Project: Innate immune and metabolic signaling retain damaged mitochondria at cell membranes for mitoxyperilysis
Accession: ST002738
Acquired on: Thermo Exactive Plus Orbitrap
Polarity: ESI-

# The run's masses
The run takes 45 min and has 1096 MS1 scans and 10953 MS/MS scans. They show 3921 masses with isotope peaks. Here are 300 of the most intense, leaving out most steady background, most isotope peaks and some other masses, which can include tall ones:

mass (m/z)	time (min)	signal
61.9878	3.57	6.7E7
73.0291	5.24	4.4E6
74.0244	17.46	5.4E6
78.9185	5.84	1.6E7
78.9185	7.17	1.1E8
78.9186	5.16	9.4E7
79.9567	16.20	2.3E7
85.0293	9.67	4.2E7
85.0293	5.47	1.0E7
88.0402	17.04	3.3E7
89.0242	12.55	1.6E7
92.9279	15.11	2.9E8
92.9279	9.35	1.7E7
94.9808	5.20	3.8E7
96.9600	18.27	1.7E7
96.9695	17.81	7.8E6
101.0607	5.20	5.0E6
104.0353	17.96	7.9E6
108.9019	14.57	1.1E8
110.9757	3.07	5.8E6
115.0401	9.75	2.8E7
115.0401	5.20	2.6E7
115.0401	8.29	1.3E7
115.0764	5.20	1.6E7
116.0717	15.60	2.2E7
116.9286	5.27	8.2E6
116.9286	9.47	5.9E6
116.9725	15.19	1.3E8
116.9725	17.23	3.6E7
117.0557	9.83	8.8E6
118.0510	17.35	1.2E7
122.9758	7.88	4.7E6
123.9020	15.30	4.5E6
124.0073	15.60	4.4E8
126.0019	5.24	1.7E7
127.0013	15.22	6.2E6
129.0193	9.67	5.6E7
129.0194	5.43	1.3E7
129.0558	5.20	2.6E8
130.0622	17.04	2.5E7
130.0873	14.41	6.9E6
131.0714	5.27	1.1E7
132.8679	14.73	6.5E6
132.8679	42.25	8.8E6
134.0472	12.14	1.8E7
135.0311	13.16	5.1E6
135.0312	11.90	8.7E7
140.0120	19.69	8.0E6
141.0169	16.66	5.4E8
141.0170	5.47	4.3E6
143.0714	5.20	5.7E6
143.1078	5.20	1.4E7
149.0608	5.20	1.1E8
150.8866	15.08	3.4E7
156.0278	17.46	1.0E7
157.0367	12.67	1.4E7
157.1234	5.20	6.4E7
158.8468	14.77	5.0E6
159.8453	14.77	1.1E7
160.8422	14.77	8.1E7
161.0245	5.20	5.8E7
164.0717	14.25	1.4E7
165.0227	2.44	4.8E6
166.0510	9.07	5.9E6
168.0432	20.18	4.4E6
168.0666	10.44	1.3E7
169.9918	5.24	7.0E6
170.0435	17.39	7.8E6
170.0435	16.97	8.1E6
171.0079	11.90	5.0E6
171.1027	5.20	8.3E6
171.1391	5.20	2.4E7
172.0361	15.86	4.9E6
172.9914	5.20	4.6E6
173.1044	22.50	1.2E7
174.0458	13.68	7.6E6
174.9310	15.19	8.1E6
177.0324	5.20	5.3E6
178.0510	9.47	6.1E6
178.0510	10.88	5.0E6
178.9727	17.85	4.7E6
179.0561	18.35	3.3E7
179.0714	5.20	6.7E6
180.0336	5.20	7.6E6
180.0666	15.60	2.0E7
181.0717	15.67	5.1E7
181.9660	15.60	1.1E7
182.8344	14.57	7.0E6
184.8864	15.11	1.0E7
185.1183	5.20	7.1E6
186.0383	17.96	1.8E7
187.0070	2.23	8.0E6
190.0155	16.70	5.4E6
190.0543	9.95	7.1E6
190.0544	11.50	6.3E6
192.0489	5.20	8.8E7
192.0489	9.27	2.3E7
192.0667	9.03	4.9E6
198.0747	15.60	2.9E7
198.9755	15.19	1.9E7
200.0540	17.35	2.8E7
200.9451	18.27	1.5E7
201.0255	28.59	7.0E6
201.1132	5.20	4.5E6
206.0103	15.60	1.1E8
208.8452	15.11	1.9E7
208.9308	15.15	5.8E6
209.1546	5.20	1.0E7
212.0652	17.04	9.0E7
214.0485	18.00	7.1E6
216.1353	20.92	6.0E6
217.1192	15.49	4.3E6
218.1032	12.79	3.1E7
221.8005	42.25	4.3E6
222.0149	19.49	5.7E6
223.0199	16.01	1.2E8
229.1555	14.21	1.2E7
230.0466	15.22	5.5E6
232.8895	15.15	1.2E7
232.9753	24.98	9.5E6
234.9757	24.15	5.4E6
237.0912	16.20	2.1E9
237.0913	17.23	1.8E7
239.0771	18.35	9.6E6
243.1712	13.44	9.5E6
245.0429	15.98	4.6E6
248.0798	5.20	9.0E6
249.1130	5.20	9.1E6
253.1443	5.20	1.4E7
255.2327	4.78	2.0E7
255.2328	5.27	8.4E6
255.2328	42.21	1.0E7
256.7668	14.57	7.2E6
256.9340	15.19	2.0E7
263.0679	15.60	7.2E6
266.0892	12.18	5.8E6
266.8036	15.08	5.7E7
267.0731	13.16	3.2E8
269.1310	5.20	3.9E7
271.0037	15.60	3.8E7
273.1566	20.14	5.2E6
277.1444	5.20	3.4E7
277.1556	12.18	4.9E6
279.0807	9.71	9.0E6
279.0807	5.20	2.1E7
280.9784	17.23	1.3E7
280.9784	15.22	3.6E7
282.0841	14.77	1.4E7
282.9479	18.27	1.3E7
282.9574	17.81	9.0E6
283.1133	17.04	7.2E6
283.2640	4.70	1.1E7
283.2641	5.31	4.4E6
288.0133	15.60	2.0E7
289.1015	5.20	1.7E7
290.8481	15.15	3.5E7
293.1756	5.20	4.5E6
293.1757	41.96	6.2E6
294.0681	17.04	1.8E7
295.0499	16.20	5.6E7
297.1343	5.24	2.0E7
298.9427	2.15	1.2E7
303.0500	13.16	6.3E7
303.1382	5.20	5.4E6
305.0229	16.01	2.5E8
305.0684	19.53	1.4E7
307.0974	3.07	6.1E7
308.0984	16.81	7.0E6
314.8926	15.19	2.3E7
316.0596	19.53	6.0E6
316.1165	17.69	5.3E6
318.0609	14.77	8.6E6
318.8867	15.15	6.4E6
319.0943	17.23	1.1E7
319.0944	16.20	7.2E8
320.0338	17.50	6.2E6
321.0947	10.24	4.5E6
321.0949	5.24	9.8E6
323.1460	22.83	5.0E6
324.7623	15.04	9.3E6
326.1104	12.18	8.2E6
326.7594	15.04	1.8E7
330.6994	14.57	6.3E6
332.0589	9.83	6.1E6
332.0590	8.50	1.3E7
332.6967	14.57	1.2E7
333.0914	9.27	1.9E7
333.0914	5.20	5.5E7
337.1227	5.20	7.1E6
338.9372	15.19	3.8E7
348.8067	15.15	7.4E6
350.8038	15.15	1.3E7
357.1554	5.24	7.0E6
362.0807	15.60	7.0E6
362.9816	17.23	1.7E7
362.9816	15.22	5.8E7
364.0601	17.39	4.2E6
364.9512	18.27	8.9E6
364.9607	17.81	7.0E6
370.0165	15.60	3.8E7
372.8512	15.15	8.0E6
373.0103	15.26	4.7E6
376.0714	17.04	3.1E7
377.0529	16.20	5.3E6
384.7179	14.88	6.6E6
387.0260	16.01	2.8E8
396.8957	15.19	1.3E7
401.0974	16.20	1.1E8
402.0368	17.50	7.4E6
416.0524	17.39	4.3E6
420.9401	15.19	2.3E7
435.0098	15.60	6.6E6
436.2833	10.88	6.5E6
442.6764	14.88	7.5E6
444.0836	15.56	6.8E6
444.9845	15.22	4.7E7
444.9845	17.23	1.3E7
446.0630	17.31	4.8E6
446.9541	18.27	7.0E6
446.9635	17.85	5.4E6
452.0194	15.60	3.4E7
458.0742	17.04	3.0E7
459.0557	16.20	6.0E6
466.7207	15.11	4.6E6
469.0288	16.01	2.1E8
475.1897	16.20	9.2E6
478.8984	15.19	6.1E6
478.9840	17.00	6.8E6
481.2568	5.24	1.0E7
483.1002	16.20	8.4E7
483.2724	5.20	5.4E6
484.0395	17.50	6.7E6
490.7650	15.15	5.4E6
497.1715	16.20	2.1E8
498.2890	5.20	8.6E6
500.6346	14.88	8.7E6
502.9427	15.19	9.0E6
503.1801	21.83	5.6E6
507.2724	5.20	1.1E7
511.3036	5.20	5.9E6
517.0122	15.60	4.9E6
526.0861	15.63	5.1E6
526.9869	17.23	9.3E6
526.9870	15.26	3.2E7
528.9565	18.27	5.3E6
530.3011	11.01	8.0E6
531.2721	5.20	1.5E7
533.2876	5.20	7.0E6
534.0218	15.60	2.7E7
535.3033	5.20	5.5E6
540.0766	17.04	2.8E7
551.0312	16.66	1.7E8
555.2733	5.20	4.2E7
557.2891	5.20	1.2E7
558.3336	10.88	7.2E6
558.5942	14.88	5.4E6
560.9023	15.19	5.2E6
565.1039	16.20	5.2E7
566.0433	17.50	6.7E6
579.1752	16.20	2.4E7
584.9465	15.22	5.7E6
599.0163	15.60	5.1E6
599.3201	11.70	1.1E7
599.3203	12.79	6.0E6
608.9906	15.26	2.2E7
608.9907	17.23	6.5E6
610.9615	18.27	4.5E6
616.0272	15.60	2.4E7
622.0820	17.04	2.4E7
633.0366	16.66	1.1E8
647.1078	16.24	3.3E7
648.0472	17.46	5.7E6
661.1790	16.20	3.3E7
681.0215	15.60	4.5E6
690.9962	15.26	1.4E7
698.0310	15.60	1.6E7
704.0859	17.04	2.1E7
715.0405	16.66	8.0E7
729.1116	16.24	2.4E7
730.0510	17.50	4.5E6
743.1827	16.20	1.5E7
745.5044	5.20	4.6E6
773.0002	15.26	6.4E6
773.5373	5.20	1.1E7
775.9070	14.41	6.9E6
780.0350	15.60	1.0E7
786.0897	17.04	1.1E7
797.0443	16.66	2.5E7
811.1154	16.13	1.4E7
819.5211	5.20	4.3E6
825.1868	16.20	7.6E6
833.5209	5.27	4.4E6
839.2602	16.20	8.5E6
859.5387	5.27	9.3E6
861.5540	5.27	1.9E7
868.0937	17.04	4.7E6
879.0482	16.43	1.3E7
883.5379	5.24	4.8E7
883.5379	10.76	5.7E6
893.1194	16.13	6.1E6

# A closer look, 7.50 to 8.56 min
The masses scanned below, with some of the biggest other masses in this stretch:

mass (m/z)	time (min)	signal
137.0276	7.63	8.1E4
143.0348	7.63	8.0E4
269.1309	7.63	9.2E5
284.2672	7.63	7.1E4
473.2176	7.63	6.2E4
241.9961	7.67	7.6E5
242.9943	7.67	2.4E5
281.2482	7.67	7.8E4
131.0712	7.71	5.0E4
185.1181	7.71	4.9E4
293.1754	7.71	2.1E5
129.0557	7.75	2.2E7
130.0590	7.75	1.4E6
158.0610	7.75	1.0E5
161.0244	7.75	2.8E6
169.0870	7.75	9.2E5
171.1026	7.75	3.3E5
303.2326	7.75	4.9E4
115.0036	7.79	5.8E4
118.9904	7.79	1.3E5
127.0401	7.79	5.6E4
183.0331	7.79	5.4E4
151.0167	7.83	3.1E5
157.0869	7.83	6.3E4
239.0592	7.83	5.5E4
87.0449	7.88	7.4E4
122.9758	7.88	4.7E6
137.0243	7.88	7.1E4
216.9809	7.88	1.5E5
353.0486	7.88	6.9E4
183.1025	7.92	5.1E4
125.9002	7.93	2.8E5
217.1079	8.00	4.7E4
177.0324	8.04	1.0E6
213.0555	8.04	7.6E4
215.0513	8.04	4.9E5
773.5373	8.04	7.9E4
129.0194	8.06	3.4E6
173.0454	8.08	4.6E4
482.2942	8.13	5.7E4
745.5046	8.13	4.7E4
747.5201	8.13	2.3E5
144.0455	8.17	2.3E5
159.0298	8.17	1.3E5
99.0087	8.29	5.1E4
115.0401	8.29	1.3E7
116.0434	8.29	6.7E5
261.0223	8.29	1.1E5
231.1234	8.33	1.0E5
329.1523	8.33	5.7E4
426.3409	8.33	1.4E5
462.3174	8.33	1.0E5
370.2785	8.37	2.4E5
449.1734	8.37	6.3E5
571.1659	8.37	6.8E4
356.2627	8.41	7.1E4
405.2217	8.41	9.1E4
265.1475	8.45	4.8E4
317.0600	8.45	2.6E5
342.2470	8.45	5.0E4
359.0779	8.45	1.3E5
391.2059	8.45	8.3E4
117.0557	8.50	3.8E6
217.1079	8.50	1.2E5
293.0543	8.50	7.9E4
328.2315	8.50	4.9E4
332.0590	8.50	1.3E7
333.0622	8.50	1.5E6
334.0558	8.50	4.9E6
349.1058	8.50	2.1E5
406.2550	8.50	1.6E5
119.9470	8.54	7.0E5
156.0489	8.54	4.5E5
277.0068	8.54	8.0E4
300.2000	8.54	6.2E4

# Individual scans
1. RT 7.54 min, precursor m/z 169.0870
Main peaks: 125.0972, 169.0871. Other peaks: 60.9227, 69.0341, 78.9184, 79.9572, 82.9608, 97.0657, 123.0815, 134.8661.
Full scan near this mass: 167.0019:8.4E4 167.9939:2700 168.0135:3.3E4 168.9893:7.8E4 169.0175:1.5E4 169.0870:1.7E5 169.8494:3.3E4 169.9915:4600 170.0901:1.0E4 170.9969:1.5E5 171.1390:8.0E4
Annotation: The ion is best explained as C9H13O3-.
Peaks:
- 69.0341 = C4H5O-
- 97.0657 = C6H9O- (C3H4O2 lost)
- 123.0815 = C8H11O- (CH2O2 lost)
- 125.0972 = C8H13O- (CO2 lost)
- 169.0871 = C9H13O3- precursor

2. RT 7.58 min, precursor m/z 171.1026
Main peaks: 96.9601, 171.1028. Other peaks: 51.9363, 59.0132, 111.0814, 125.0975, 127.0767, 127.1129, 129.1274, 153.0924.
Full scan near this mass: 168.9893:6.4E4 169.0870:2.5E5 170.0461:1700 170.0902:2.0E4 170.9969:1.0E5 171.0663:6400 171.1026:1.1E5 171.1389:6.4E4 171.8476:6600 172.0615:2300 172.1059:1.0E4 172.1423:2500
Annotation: The ion is C9H15O3-. The spectrum may be mixed.

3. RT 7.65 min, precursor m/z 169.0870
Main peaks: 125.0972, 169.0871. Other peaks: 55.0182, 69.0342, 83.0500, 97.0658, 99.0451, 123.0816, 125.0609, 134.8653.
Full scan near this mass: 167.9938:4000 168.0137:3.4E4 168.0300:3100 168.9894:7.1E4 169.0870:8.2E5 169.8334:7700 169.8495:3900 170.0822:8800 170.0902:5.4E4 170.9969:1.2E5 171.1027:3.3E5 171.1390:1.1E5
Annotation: The ion is best explained as C9H13O3-.
Peaks:
- 69.0342 = C4H5O-
- 97.0658 = C6H9O- (C3H4O2 lost)
- 99.0451 = C5H7O2- (C4H6O lost)
- 123.0816 = C8H11O- (CH2O2 lost)
- 125.0609 = C7H9O2- (C2H4O lost)
- 125.0972 = C8H13O- (CO2 lost)
- 169.0871 = C9H13O3- precursor

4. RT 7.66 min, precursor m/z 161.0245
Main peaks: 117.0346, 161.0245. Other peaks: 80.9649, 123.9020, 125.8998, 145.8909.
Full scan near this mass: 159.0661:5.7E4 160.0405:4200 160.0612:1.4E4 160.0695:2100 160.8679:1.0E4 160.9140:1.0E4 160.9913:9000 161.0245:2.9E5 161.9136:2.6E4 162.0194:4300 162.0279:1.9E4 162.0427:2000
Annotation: Tentatively 4-Hydroxycoumarin, O=c1cc(O)c2ccccc2o1 (C9H6O3, [M-H]-). Confidence 0.53. Likely class: Coumarins and derivatives.
Peaks:
- 117.0346 = C8H5O- (CO2 lost)
- 161.0245 = C9H5O3- precursor
Chance of each structure for C9H6O3 [M-H]-:
- 4-Hydroxycoumarin, O=c1cc(O)c2ccccc2o1 (53%)
- other (47%)

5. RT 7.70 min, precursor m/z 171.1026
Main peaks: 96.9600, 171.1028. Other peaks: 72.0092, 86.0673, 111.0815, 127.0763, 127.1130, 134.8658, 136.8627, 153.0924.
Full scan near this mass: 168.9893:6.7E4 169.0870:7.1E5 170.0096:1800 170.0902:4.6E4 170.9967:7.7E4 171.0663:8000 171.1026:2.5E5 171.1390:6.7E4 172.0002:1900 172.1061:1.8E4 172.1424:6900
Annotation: The ion is C9H15O3-.

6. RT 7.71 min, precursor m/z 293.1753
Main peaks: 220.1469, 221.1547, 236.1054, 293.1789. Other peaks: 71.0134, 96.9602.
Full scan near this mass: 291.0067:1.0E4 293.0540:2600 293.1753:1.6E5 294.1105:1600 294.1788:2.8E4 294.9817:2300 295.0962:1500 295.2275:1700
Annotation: C17H25O4-; most likely C17H26O4 as [M-H]-. No structure assigned. Confidence 0.98.
Peaks:
- 71.0134 = C3H3O2-
- 220.1469 = C14H20O2-•
- 221.1547 = C14H21O2- (C3H4O2 lost)
- 236.1054 = C13H16O4-•
- 293.1789 = C17H25O4- precursor
Chance of each structure for C17H26O4 [M-H]-:
- CC(C)(C)C1=CC(O)(CCC(=O)O)C=C(C(C)(C)C)C1=O (37%)
- CCOC(=O)C1=CC(O)(C(C)(C)C)C(=O)C(C(C)(C)C)=C1 (4%)
- (3,5-ditert-butyl-4-hydroxyphenyl) 3-hydroxypropanoate, CC(C)(C)c1cc(OC(=O)CCO)cc(C(C)(C)C)c1O (4%)
- other (55%)

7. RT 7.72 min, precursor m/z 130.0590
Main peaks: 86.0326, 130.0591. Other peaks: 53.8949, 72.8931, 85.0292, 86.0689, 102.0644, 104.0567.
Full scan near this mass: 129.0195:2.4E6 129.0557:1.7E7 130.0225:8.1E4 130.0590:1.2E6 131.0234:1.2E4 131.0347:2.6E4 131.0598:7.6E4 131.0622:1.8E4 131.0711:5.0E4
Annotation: The ion is C6H9O3-. What was isolated is the M+1 isotope of that ion.

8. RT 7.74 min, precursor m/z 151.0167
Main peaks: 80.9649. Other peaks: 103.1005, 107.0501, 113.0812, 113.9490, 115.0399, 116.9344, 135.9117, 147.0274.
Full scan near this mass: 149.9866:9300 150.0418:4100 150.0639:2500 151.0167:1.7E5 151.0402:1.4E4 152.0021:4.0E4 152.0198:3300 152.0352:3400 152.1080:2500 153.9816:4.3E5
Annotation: Best ion formula, uncertain: C5H8ClO3-. Much of the strong signal is not assigned to this ion.

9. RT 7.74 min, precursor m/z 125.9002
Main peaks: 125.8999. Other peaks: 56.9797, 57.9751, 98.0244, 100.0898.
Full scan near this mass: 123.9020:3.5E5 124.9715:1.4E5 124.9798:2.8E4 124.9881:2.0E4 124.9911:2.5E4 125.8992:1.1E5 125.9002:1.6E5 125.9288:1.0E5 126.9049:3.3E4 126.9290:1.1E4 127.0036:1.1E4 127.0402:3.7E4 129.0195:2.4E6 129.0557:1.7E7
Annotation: Likely inorganic or metal-containing ion. Confidence 0.65. The spectrum may be mixed.

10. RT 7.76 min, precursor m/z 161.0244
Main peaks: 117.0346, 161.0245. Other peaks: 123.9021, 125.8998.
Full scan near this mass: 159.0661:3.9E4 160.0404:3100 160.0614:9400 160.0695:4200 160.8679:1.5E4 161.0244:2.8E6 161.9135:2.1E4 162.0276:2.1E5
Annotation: Tentatively 4-Hydroxycoumarin, O=c1cc(O)c2ccccc2o1 (C9H6O3, [M-H]-). Confidence 0.53. Likely class: Coumarins and derivatives.
Peaks:
- 117.0346 = C8H5O- (CO2 lost)
- 161.0245 = C9H5O3- precursor
Chance of each structure for C9H6O3 [M-H]-:
- 4-Hydroxycoumarin, O=c1cc(O)c2ccccc2o1 (53%)
- other (47%)

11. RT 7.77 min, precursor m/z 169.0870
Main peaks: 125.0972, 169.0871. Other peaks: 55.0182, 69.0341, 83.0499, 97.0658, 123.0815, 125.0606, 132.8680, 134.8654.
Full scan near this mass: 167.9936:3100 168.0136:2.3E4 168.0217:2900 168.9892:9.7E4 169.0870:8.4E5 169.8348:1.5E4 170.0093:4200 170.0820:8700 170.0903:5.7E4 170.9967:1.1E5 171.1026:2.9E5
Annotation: Best ion formula, uncertain: C9H13O3-. This spectrum alone may not be enough to confirm it. Confidence 0.84.
Peaks:
- 69.0341 = C4H5O-
- 97.0658 = C6H9O- (C3H4O2 lost)
- 123.0815 = C8H11O- (CH2O2 lost)
- 125.0972 = C8H13O- (CO2 lost)
- 169.0871 = C9H13O3- precursor

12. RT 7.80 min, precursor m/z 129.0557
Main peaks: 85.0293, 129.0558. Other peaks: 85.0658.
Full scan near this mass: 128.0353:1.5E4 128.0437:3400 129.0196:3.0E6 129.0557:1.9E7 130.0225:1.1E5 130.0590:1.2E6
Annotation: The ion is C6H9O3-. Confidence 1.00.
Peaks:
- 85.0293 = C4H5O2- (C2H4O lost)
- 129.0558 = C6H9O3- precursor

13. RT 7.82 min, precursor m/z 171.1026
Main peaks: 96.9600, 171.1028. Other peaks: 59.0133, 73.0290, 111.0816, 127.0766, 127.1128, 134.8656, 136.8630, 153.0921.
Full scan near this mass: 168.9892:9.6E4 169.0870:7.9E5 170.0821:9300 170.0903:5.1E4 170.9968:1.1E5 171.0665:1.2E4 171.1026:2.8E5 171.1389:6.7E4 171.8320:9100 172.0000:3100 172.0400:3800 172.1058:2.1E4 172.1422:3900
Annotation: The ion is C9H15O3-. Confidence 1.00.
Peaks:
- 59.0133 = C2H3O2-
- 73.0290 = C3H5O2- (C6H10O lost)
- 111.0816 = C7H11O- (C2H4O2 lost)
- 127.0766 = C7H11O2- (C2H4O lost)
- 127.1128 = C8H15O- (CO2 lost)
- 153.0921 = C9H13O2- (H2O lost)
- 171.1028 = C9H15O3- precursor

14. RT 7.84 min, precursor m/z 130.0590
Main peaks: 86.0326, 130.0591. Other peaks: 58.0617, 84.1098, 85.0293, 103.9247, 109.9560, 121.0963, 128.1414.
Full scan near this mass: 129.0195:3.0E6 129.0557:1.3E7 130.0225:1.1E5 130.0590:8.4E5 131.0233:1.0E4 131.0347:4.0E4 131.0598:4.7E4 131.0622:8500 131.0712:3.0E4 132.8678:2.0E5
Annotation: The ion is C6H9O3-. What was isolated is the M+1 isotope of that ion.

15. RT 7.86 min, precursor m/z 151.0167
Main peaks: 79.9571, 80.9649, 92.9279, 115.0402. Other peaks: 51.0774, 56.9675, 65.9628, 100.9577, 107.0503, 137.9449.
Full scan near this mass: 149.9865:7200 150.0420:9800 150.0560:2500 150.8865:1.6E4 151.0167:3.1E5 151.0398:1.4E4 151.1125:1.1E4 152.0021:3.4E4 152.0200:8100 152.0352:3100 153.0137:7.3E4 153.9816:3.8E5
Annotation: Likely inorganic or metal-containing ion. Confidence 0.80.

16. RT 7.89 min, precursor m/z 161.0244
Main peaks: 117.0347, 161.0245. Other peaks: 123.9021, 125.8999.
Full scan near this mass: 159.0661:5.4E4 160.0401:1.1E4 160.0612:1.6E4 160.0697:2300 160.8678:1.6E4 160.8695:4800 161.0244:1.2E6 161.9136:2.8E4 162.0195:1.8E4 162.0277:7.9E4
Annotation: Tentatively 4-Hydroxycoumarin, O=c1cc(O)c2ccccc2o1 (C9H6O3, [M-H]-). Confidence 0.53. Likely class: Coumarins and derivatives.
Peaks:
- 117.0347 = C8H5O- (CO2 lost)
- 161.0245 = C9H5O3- precursor
Chance of each structure for C9H6O3 [M-H]-:
- 4-Hydroxycoumarin, O=c1cc(O)c2ccccc2o1 (53%)
- other (47%)

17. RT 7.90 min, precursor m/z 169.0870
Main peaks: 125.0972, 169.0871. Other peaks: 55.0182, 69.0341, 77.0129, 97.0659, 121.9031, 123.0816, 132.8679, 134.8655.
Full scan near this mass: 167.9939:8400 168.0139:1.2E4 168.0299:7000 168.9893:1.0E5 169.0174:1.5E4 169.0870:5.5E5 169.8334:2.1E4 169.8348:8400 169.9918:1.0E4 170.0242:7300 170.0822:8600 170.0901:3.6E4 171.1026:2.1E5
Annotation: Best ion formula, uncertain: C9H13O3-. This spectrum alone may not be enough to confirm it. Confidence 0.77.
Peaks:
- 69.0341 = C4H5O-
- 123.0816 = C8H11O- (CH2O2 lost)
- 125.0972 = C8H13O- (CO2 lost)
- 169.0871 = C9H13O3- precursor

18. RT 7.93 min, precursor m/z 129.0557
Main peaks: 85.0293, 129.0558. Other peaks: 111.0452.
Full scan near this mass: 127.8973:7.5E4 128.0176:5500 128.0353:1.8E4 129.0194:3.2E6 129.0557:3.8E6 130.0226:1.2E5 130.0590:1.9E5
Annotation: The ion is C6H9O3-. Confidence 1.00.
Peaks:
- 85.0293 = C4H5O2- (C2H4O lost)
- 129.0558 = C6H9O3- precursor

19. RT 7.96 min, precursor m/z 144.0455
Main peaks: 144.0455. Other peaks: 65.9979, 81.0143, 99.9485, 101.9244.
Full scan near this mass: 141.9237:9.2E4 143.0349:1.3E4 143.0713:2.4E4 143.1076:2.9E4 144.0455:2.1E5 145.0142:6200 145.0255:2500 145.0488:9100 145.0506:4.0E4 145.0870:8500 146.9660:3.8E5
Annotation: C9H6NO-; most likely C9H7NO as [M-H]-. No structure assigned.

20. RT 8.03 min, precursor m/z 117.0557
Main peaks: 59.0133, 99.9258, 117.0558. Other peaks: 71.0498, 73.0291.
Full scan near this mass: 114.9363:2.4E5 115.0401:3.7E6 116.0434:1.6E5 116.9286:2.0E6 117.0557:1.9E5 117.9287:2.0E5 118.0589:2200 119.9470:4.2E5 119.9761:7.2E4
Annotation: The ion is C5H9O3-. The spectrum may be mixed.

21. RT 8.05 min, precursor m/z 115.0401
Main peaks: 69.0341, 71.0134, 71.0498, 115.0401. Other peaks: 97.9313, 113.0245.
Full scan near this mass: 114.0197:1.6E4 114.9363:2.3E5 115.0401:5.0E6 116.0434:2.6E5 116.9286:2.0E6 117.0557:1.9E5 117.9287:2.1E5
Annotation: The ion is C5H7O3-. Confidence 1.00.
Peaks:
- 69.0341 = C4H5O- (CH2O2 lost)
- 71.0134 = C3H3O2- (C2H4O lost)
- 71.0498 = C4H7O- (CO2 lost)
- 115.0401 = C5H7O3- precursor

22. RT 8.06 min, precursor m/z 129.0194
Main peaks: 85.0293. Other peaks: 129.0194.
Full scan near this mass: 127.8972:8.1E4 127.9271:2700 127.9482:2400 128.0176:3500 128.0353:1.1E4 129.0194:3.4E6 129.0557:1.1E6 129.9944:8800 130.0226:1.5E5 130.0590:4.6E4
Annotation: C5H5O4-; most likely C5H6O4 as [M-H]-. No structure assigned. Confidence 0.82.
Peaks:
- 85.0293 = C4H5O2- (CO2 lost)
- 129.0194 = C5H5O4- precursor
Chance of each structure for C5H6O4 [M-H]-:
- Itaconic acid, C=C(CC(=O)O)C(=O)O (12%)
- 2-(4-oxooxetan-2-yl)acetic acid, O=C(O)CC1CC(=O)O1 (4%)
- other (84%)

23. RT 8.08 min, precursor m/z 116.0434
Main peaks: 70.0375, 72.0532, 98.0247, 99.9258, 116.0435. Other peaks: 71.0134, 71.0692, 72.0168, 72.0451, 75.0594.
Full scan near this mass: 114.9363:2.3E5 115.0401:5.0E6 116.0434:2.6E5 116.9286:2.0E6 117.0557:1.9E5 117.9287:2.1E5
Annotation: The ion is C5H7O3-. What was isolated is the M+1 isotope of that ion.

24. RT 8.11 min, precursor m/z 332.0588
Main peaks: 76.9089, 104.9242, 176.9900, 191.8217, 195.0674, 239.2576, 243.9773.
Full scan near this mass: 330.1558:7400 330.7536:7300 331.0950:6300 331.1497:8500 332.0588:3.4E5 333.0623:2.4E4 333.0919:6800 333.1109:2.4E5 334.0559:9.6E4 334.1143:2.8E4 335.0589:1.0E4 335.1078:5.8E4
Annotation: Best ion formula, uncertain: C11H15ClN5O3S-. This scan alone may not settle the call. Much of the strong signal is not assigned to this ion.

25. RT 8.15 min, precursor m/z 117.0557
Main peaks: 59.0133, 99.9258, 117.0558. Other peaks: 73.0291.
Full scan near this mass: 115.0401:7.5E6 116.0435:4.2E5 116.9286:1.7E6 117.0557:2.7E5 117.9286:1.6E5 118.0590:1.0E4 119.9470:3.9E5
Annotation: The ion is C5H9O3-. The spectrum may be mixed.

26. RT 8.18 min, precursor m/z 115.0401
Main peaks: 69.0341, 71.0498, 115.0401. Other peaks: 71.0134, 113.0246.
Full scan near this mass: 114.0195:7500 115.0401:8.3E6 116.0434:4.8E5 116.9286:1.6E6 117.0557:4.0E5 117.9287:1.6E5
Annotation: The ion is C5H7O3-. Confidence 1.00.
Peaks:
- 69.0341 = C4H5O- (CH2O2 lost)
- 71.0134 = C3H3O2- (C2H4O lost)
- 71.0498 = C4H7O- (CO2 lost)
- 115.0401 = C5H7O3- precursor

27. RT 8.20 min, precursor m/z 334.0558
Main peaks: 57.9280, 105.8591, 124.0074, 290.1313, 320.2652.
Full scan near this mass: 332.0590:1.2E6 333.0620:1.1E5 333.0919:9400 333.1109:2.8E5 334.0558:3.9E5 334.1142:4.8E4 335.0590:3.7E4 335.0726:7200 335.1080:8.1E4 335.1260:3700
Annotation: Best ion formula, uncertain: C11H15ClN5O3S-. What was isolated is the M+2 isotope of that ion.

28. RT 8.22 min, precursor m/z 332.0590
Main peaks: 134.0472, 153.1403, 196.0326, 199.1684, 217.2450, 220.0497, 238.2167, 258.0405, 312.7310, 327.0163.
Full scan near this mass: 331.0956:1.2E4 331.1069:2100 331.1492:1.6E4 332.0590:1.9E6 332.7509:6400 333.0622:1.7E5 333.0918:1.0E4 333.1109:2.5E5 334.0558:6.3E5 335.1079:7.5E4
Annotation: Tentatively 5'-methylthioadenosine, CSCC1OC(n2cnc3c(N)ncnc32)C(O)C1O (C11H15N5O3S, [M+Cl]-). Much of the strong signal is not assigned to this ion.

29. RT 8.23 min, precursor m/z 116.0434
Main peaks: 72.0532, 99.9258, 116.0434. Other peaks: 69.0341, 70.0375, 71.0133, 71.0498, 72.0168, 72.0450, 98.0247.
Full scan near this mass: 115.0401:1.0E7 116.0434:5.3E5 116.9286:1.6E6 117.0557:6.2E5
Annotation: The ion is C5H7O3-. What was isolated is the M+1 isotope of that ion.

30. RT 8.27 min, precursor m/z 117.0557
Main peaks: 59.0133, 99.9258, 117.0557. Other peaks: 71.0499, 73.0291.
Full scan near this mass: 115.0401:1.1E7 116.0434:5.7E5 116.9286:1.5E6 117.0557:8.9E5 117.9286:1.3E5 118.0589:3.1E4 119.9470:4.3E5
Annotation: The ion is C5H9O3-. Confidence 1.00.
Peaks:
- 59.0133 = C2H3O2- (C3H6O lost)
- 73.0291 = C3H5O2- (C2H4O lost)
- 117.0557 = C5H9O3- precursor

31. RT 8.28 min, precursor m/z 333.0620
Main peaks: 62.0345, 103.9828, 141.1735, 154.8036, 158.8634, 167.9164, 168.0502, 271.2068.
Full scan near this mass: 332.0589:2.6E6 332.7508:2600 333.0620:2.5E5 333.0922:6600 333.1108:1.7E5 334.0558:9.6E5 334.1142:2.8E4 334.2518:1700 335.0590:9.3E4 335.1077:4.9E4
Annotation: Best ion formula, uncertain: C11H15ClN5O3S-. What was isolated is the M+1 isotope of that ion.

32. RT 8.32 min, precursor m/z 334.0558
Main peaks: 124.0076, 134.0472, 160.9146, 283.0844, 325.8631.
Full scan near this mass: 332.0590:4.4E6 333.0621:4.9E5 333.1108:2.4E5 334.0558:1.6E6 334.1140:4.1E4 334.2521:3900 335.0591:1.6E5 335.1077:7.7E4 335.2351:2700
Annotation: Tentatively 5'-methylthioadenosine, CSCC1OC(n2cnc3c(N)ncnc32)C(O)C1O (C11H15N5O3S, [M+Cl]-). What was isolated is the M+2 isotope of that ion. Confidence 0.59.

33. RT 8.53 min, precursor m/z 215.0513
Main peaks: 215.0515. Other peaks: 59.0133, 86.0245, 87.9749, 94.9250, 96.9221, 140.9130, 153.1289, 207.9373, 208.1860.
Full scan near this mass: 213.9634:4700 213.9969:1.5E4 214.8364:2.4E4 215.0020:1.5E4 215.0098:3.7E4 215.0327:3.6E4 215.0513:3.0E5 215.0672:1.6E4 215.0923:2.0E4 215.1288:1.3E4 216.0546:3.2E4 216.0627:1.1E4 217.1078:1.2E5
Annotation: Low-mass fragments fit 86.0245 C3H4NO2-, 59.0133 C2H3O2-.

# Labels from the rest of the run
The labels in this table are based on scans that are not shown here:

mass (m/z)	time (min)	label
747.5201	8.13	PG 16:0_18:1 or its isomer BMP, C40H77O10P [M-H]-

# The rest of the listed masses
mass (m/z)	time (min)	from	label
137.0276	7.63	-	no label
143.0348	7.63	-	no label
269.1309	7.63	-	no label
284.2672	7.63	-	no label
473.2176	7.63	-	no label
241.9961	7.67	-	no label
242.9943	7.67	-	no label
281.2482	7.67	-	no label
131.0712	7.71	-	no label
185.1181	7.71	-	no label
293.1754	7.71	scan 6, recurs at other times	probably C17H26O4 [M-H]- (perhaps background, or a peak's tail)
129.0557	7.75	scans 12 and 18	C6H9O3-
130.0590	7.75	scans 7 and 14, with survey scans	probably an isotope peak of 129.0557
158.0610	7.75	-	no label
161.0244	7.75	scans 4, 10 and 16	tentatively 4-Hydroxycoumarin, C9H6O3 [M-H]-
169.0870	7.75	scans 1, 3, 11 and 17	C9H13O3-
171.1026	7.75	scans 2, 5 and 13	probably C9H15O3- (the spectrum may be mixed)
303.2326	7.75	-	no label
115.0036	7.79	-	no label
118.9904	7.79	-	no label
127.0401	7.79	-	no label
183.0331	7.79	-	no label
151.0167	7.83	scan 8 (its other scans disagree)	tentatively C5H8ClO3- (the spectrum may be mixed)
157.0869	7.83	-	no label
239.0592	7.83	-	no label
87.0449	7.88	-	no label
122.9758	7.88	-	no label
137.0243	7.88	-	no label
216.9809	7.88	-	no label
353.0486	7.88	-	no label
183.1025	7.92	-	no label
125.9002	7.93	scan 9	probably an inorganic or metal-containing ion
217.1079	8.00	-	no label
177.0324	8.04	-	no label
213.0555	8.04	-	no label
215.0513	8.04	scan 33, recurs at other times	no label (perhaps background, or a peak's tail)
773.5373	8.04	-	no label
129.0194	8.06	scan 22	probably C5H6O4 [M-H]-
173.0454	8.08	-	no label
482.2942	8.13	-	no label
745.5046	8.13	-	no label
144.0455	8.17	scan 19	probably C9H7NO [M-H]-
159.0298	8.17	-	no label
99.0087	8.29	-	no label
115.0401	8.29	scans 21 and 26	C5H7O3-
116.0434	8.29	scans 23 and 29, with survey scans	probably an isotope peak of 115.0401
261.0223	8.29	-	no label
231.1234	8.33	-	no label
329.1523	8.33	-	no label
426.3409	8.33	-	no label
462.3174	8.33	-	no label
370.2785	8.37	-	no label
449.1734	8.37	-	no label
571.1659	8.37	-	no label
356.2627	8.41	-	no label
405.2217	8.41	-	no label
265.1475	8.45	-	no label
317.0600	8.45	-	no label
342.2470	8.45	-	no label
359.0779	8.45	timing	probably [M+NO3]- of the molecule that gives 332.0590 (tentatively 5'-methylthioadenosine)
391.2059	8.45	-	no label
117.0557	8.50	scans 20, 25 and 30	probably C5H9O3- (the spectrum may be mixed)
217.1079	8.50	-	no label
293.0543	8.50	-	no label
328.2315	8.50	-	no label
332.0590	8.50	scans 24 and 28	tentatively 5'-methylthioadenosine, C11H15N5O3S [M+Cl]- (the spectrum may be mixed)
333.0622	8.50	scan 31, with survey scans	probably an isotope peak of 332.0590
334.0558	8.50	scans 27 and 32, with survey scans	probably an isotope peak of 332.0590
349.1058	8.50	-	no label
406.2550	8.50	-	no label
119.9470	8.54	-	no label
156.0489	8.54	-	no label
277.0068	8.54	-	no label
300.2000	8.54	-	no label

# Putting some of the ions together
- At 8.50 min, 2 masses probably come from one molecule, tentatively 5'-methylthioadenosine (C11H15N5O3S): 332.0590 [M+Cl]- and 359.0779 [M+NO3]-.